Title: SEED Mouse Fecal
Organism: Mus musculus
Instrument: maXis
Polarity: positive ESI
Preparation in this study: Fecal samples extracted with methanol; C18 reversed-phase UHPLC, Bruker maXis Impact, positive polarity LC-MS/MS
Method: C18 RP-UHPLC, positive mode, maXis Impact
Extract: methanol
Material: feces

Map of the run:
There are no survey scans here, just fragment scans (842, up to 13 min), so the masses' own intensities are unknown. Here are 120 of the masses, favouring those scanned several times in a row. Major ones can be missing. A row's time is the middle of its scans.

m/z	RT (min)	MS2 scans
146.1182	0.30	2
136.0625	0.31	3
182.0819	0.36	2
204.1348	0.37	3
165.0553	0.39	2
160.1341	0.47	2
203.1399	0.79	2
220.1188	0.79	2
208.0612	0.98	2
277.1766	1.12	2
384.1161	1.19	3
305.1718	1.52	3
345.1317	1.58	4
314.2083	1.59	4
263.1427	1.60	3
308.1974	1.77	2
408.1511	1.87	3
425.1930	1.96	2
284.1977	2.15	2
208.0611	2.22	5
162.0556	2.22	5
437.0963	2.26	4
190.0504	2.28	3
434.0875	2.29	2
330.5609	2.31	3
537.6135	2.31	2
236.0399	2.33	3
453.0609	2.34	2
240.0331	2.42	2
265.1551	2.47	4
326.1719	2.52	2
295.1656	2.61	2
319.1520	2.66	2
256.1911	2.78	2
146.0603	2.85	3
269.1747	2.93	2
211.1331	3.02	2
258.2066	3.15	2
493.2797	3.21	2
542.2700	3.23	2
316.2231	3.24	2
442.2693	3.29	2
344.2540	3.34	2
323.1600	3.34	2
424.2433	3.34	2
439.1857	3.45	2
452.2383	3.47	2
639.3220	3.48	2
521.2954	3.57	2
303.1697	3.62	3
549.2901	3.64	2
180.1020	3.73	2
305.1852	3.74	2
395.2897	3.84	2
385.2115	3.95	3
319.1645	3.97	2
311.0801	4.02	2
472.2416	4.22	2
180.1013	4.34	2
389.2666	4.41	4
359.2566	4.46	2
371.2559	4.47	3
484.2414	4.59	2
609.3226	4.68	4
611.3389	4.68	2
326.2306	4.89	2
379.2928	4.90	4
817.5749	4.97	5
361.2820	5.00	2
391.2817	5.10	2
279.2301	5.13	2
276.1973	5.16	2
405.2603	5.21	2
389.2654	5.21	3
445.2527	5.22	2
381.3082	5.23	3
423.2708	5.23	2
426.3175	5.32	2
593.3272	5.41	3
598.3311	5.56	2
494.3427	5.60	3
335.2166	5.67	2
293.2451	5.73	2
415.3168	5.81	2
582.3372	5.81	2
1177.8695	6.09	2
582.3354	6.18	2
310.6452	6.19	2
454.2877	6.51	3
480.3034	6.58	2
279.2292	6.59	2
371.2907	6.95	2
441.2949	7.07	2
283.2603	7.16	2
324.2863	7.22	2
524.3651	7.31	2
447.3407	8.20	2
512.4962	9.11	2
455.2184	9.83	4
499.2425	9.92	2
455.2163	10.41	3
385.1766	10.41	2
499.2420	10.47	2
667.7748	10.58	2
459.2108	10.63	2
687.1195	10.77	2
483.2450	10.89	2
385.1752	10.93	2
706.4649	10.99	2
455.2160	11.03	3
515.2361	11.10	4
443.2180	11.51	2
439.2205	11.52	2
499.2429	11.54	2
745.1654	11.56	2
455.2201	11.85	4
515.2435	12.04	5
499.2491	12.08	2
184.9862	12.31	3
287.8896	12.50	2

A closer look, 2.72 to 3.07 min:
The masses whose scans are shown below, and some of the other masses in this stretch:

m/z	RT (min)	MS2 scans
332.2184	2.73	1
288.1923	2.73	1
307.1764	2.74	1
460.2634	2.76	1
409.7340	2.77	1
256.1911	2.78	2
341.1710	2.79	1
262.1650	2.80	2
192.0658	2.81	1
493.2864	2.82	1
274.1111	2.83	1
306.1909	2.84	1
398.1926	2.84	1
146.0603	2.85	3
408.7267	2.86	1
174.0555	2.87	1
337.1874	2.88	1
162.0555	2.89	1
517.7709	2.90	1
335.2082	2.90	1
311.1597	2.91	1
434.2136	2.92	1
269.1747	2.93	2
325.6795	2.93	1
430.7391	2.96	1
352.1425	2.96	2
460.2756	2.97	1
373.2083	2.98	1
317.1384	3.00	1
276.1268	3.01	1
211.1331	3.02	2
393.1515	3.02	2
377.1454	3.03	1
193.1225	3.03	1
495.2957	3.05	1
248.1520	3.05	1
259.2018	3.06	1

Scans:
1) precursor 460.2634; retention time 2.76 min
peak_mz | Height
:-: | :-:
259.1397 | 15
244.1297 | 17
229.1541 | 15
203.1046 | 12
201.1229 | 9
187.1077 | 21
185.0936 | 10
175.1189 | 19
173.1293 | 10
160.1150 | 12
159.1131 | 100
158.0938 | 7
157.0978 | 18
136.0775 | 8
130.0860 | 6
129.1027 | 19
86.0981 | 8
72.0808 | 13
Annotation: By mass alone: 72.0808 C4H10N+. No confident formula. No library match.

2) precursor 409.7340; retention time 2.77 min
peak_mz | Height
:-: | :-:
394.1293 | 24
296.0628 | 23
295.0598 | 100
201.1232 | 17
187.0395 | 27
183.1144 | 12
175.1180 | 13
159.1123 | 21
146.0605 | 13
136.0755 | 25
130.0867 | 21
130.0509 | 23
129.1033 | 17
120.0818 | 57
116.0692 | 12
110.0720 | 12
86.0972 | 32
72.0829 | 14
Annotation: By mass alone: 116.0692 C5H10NO2+, 86.0972 C5H12N+. No confident formula. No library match.

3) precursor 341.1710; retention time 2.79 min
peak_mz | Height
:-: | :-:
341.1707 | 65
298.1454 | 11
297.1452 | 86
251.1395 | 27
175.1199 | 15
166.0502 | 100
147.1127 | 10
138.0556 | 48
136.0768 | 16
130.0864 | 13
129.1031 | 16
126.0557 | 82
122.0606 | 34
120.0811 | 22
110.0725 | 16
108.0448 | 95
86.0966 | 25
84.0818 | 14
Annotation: Tentative composition C16H25N2O6+. Possibly formed in the source.
Peak assignments: 341.1707: C16H25N2O6+ precursor; 297.1452: C14H21N2O5+; 251.1395: C13H19N2O3+; 166.0502: C8H8NO3+; 147.1127: C6H15N2O2+; 138.0556: C7H8NO2+; 136.0768: C8H10NO+; 130.0864: C6H12NO2+; 129.1031: C6H13N2O+; 126.0557: C6H8NO2+; 122.0606: C7H8NO+; 120.0811: C8H10N+; 108.0448: C6H6NO+; 86.0966: C5H12N+; 84.0818: C5H10N+

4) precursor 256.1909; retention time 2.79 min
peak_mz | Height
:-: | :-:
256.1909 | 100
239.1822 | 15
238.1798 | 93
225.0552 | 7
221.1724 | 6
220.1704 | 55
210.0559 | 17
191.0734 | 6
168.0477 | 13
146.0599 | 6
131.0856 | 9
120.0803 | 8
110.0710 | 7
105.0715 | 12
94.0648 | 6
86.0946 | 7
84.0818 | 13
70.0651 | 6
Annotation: Tentative composition C14H26NO3+.
Peak assignments: 256.1909: C14H26NO3+ precursor; 238.1798: C14H24NO2+; 220.1704: C14H22NO+; 131.0856: C10H11+; 120.0803: C8H10N+; 105.0715: C8H9+; 94.0648: C6H8N+; 86.0946: C5H12N+; 84.0818: C5H10N+; 70.0651: C4H8N+

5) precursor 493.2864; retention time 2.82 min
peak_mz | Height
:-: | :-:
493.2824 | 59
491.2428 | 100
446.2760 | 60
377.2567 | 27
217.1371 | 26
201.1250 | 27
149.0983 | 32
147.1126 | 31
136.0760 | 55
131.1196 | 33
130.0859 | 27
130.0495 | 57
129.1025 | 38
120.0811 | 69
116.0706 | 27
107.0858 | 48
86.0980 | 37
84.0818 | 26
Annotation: By mass alone: 116.0706 C5H10NO2+, 107.0858 C8H11+, 86.0980 C5H12N+, 84.0818 C5H10N+. No confident formula. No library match.

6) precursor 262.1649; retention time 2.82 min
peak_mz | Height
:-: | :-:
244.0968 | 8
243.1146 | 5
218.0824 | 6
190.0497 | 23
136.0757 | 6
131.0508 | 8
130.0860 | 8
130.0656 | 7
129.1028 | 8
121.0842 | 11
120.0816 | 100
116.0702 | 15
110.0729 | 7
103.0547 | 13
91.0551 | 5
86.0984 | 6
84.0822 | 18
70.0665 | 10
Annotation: Ion C12H24NO5+, likely [M+H]+ of C12H23NO5; structure open. This scan alone may not settle the call.
Peak assignments: 136.0757: C8H10NO+; 130.0860: C6H12NO2+; 130.0656: C9H8N+; 120.0816: C8H10N+; 116.0702: C5H10NO2+; 103.0547: C8H7+; 91.0551: C7H7+; 84.0822: C5H10N+; 70.0665: C4H8N+

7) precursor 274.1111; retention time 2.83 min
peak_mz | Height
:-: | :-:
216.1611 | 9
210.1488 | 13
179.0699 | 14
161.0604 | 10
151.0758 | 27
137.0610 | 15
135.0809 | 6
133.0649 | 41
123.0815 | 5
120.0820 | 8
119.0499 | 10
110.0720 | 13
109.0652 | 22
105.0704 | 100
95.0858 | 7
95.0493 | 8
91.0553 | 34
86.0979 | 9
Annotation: By mass alone: 95.0858 C7H11+, 86.0979 C5H12N+. Ranked ion formulas (unconfirmed): C12H20NO4S+, score 0.13. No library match.

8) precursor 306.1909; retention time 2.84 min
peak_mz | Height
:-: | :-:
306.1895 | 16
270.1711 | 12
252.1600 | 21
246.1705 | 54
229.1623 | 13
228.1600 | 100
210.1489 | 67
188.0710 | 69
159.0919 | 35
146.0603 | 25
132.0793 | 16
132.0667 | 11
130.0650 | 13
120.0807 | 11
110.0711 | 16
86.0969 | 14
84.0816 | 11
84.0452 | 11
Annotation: Ion C14H28NO6+, likely [M+H]+ of C14H27NO6; structure open.
Peak assignments: 306.1895: C14H28NO6+ precursor; 270.1711: C14H24NO4+; 252.1600: C14H22NO3+; 246.1705: C12H24NO4+; 228.1600: C12H22NO3+; 210.1489: C12H20NO2+; 146.0603: C9H8NO+; 132.0793: C9H10N+; 132.0667: C5H10NO3+; 130.0650: C9H8N+; 120.0807: C8H10N+; 86.0969: C5H12N+; 84.0816: C5H10N+; 84.0452: C4H6NO+

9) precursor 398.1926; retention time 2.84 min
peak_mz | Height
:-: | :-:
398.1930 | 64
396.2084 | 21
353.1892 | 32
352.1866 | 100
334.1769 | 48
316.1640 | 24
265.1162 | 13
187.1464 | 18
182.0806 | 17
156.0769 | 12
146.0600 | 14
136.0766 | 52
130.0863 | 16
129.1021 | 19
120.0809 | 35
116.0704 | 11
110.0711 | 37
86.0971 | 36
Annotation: Losses from the precursor: CH2O2 to 352.1866, CH2O2 + H2O to 334.1769. By mass alone: 116.0704 C5H10NO2+, 86.0971 C5H12N+. No confident formula. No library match.

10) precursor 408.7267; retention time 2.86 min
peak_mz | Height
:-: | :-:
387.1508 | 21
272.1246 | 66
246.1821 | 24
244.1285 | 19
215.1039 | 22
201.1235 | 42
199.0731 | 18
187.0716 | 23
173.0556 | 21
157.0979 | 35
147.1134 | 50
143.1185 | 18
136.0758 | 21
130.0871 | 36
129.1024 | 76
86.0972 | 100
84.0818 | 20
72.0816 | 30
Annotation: By mass alone: 86.0972 C5H12N+, 84.0818 C5H10N+, 72.0816 C4H10N+. No confident formula. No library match.

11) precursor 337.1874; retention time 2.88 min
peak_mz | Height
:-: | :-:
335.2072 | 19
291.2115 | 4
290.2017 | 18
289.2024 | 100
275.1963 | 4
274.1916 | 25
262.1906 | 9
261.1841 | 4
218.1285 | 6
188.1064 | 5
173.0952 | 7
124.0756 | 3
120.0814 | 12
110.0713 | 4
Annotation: Reads as calcium adduct ion (CaC18H33OS+).

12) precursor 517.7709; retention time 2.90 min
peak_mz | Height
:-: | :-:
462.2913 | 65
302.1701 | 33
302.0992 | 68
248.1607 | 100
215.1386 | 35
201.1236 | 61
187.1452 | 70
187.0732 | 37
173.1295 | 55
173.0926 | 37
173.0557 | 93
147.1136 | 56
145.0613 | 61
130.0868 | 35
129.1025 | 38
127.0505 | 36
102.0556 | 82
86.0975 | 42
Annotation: By mass alone: 102.0556 C4H8NO2+, 86.0975 C5H12N+. No confident formula. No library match.

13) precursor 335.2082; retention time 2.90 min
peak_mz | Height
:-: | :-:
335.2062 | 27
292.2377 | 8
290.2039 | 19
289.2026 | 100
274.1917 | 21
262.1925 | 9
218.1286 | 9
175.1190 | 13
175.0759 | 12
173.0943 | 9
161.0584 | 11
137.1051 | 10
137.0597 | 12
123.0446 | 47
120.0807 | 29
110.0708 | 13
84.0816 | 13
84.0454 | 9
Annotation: Losses from the precursor: CH2O2 to 289.2026. By mass alone: 84.0816 C5H10N+, 84.0454 C4H6NO+. Ranked ion formulas (unconfirmed): C14H31N4O3S+, score 0.10. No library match.

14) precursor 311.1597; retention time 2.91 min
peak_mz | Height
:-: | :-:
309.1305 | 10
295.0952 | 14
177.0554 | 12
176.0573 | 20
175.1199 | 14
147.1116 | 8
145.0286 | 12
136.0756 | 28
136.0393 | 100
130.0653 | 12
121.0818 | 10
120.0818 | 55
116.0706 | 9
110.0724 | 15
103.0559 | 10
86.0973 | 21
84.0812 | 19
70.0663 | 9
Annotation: By mass alone: 116.0706 C5H10NO2+, 86.0973 C5H12N+, 84.0812 C5H10N+, 70.0663 C4H8N+. No confident formula. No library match.

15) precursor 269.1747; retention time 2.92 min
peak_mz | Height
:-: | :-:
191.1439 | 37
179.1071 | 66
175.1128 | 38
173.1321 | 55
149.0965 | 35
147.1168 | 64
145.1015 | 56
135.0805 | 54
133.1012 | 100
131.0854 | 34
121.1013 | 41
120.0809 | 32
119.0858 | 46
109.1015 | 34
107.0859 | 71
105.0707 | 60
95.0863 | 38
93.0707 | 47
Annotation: By mass alone: 109.1015 C8H13+, 107.0859 C8H11+, 95.0863 C7H11+, 93.0707 C7H9+. No confident formula. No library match.

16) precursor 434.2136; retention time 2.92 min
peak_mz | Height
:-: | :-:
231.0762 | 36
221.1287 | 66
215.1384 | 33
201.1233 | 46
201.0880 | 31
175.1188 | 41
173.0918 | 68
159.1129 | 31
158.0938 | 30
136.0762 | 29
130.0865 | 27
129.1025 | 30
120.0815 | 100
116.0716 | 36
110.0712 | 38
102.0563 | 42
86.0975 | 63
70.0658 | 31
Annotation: By mass alone: 116.0716 C5H10NO2+, 102.0563 C4H8NO2+, 86.0975 C5H12N+, 70.0658 C4H8N+. No confident formula. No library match.

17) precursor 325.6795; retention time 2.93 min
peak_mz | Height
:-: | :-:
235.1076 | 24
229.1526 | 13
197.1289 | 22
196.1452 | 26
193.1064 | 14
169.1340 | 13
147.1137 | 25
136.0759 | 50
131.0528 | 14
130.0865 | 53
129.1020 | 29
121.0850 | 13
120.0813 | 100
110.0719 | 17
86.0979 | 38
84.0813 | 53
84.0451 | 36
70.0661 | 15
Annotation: By mass alone: 86.0979 C5H12N+, 84.0813 C5H10N+, 84.0451 C4H6NO+, 70.0661 C4H8N+. No confident formula. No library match.

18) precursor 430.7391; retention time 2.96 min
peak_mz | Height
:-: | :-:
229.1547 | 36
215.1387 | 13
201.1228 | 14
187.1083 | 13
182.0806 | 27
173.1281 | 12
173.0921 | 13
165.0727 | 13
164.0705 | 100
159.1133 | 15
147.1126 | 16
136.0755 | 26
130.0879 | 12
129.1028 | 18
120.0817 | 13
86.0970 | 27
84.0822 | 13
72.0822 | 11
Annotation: By mass alone: 86.0970 C5H12N+, 84.0822 C5H10N+, 72.0822 C4H10N+. No confident formula. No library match.

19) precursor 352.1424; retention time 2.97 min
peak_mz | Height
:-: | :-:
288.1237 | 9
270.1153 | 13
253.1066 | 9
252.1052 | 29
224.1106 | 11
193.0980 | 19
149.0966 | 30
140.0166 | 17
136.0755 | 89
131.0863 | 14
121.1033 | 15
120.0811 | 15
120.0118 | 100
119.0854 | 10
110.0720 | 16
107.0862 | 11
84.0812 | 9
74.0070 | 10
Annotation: Ion C14H26NO7S+, likely [M+H]+ of C14H25NO7S; structure open. This scan alone may not settle the call.
Peak assignments: 288.1237: C13H22NO4S+; 270.1153: C13H20NO3S+; 149.0966: C10H13O+; 136.0755: C8H10NO+; 131.0863: C10H11+; 120.0811: C8H10N+; 120.0118: C3H6NO2S+; 119.0854: C9H11+; 107.0862: C8H11+; 84.0812: C5H10N+; 74.0070: C2H4NS+

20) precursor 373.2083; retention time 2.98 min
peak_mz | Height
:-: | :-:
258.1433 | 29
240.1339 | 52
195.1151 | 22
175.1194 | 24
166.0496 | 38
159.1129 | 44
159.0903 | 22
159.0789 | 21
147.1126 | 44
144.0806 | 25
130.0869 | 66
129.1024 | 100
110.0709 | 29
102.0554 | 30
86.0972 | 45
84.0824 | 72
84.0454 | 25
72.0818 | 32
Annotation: By mass alone: 102.0554 C4H8NO2+, 86.0972 C5H12N+, 84.0824 C5H10N+, 84.0454 C4H6NO+, 72.0818 C4H10N+. Ranked ion formulas (unconfirmed): C21H29N2O4+, score 0.22. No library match.

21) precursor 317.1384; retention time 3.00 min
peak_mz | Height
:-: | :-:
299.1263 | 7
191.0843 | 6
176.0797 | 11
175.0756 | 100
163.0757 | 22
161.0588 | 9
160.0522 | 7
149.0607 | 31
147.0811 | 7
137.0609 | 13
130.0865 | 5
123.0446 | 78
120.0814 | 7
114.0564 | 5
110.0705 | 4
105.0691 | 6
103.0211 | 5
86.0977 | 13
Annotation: By mass alone: 86.0977 C5H12N+. Ranked ion formulas (unconfirmed): C17H22N2O2P+, score 0.78. If right, neutral C17H21N2O2P, [M+H]+. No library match.

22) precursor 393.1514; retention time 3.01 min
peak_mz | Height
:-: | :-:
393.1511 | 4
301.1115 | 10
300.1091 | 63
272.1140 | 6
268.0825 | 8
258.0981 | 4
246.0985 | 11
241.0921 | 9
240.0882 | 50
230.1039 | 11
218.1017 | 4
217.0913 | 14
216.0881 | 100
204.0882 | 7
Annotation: Tentatively COC(=O)NC(C(=O)OC)C(O)Cc1c(C)nc2n(C)c3nc[nH]c3c(=O)n12 (C16H20N6O6, [M+H]+). Likely class: Carboxylic acids and derivatives.
Ranked candidates for C16H20N6O6 [M+H]+: COC(=O)NC(C(=O)OC)C(O)Cc1c(C)nc2n(C)c3nc[nH]c3c(=O)n12, p=0.66; COC(=O)NC(CC(O)c1c(C)nc2n(C)c3nc[nH]c3c(=O)n12)C(=O)OC (in silico), p=0.03; not listed, p=0.31
Peak assignments: 393.1511: C16H21N6O6+ precursor; 300.1091: C14H14N5O3+

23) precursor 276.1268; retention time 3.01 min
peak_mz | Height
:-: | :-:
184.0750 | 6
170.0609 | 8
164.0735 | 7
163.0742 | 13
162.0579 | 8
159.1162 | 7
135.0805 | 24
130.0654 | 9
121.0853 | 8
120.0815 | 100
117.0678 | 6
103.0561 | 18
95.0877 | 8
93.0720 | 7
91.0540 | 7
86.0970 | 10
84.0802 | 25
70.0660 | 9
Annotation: By mass alone: 86.0970 C5H12N+, 84.0802 C5H10N+, 70.0660 C4H8N+. No confident formula. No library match.

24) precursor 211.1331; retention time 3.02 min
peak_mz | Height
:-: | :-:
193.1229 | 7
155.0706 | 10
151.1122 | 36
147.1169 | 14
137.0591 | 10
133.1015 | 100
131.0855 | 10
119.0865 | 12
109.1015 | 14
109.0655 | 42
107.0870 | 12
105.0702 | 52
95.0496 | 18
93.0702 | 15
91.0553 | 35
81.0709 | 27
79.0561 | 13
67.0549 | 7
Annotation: Jasmonic acid, C12H18O3, [M+H]+, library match (level 2). SMILES CCC=CCC1C(=O)CCC1CC(=O)O. (Lipids and lipid-like molecules > Fatty Acyls).
Peak assignments: 193.1229: C12H17O2+; 155.0706: C8H11O3+ from *CC1C(=O)CCC1CC(=O)O; 151.1122: C10H15O+ from *C1CCC(=O)C1CC=CCC; 147.1169: C11H15+; 137.0591: C8H9O2+; 133.1015: C10H13+; 131.0855: C10H11+; 119.0865: C9H11+; 109.1015: C8H13+; 109.0655: C7H9O+; 107.0870: C8H11+; 105.0702: C8H9+; 95.0496: C6H7O+; 93.0702: C7H9+; 91.0553: C7H7+; 81.0709: C6H9+; 67.0549: C5H7+

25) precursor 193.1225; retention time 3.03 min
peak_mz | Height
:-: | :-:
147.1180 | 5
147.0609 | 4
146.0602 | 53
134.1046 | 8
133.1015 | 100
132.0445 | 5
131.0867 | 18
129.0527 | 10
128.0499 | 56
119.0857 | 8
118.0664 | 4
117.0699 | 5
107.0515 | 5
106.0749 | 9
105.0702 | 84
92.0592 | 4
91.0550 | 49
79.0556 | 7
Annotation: Elutes with scan 24, and together they fit one molecule, C12H18O3, as [M+H]+ there and [M+H-H2O]+ here. The ion is then C12H17O2+.
Ranked candidates for C12H18O3 [M+H-H2O]+: Jasmonic acid, CCC=CCC1C(=O)CCC1CC(=O)O, p=0.10; not listed, p=0.90
Peak assignments: 147.1180: C11H15+; 133.1015: C10H13+; 131.0867: C10H11+; 119.0857: C9H11+; 117.0699: C9H9+; 105.0702: C8H9+; 91.0550: C7H7+; 79.0556: C6H7+

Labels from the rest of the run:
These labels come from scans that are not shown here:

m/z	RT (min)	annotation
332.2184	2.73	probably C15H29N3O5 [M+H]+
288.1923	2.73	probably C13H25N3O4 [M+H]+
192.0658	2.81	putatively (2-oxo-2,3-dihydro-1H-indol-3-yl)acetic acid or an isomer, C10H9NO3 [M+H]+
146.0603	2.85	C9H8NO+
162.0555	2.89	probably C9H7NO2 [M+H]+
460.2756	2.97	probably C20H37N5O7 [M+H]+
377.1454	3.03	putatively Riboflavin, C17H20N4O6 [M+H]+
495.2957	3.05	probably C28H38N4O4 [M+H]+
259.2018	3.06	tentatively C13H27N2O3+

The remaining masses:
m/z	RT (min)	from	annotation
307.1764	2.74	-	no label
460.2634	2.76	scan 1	no label
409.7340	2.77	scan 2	no label
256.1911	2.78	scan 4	tentatively C14H26NO3+
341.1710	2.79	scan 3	tentatively C16H25N2O6+
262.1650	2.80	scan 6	probably C12H23NO5 [M+H]+
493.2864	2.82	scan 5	no label
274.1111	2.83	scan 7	no label
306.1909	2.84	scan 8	probably C14H27NO6 [M+H]+
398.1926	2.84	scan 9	no label
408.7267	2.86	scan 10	no label
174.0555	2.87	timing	probably [M+H-H2O]+ of the molecule that gives 192.0658 (putatively (2-oxo-2,3-dihydro-1H-indol-3-yl)acetic acid or an isomer)
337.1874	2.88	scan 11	probably a calcium adduct ion
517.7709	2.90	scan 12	no label
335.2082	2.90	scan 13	no label
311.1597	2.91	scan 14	no label
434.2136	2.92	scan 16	no label
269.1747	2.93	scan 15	no label
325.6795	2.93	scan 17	no label
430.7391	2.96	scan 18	no label
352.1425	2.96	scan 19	probably C14H25NO7S [M+H]+
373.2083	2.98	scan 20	no label
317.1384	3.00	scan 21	no label
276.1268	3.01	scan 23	no label
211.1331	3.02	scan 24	putatively Jasmonic acid, C12H18O3 [M+H]+
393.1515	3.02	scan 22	tentatively COC(=O)NC(C(=O)OC)C(O)Cc1c(C)nc2n(C)c3nc[nH]c3c(=O)n12, C16H20N6O6 [M+H]+
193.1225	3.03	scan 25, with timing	probably [M+H-H2O]+ of the molecule that gives 211.1331 (putatively Jasmonic acid)
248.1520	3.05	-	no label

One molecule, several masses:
- At 2.81 min, 2 masses probably come from one molecule, putatively (2-oxo-2,3-dihydro-1H-indol-3-yl)acetic acid or an isomer (C10H9NO3): 192.0658 [M+H]+ and 174.0555 [M+H-H2O]+.
- At 3.02 min, 2 masses probably come from one molecule, putatively Jasmonic acid (C12H18O3): 211.1331 [M+H]+ and 193.1225 [M+H-H2O]+.